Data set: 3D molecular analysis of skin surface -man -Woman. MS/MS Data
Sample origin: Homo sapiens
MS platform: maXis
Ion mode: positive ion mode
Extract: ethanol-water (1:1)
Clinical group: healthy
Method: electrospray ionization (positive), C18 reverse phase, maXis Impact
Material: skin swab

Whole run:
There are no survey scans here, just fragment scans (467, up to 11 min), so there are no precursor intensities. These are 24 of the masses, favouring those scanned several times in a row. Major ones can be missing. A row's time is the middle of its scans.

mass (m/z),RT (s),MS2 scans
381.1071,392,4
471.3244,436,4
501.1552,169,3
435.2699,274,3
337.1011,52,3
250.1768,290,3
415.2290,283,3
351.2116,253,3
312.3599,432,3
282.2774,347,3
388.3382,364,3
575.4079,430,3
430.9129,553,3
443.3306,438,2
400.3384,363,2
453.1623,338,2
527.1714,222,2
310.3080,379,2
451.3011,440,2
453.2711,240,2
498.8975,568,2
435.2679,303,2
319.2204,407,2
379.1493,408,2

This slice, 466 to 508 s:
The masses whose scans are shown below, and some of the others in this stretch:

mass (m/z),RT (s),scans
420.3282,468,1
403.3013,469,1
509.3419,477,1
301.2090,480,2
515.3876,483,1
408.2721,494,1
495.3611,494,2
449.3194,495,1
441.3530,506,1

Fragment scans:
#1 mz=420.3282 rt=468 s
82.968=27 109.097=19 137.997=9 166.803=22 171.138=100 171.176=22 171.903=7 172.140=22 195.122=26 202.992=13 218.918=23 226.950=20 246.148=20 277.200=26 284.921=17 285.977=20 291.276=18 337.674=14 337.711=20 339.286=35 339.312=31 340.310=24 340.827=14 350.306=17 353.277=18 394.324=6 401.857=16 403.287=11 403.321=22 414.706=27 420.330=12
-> Ion formula probably C22H46NO6+. A better scan would help confirm this.

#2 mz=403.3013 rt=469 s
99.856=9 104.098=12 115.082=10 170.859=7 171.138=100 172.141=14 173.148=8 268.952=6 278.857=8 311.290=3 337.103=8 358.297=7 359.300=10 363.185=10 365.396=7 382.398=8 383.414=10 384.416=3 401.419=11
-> Ion formula probably C22H43O6+. Another ion of the same compound would help confirm this.
Fragment ions: 171.138 = C10H19O2+

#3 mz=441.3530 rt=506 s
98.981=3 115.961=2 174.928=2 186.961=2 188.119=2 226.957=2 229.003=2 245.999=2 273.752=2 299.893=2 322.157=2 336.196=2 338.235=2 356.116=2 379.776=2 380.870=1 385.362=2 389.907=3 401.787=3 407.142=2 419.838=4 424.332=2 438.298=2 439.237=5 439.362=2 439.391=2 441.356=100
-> Ion formula probably C24H50NaO5+. Another ion of the same compound would help confirm this.

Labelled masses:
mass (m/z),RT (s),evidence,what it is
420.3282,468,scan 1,tentatively C22H46NO6+
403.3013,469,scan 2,tentatively C22H43O6+
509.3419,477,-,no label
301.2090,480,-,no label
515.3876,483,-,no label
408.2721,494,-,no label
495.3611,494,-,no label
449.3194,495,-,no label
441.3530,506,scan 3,tentatively C24H50NaO5+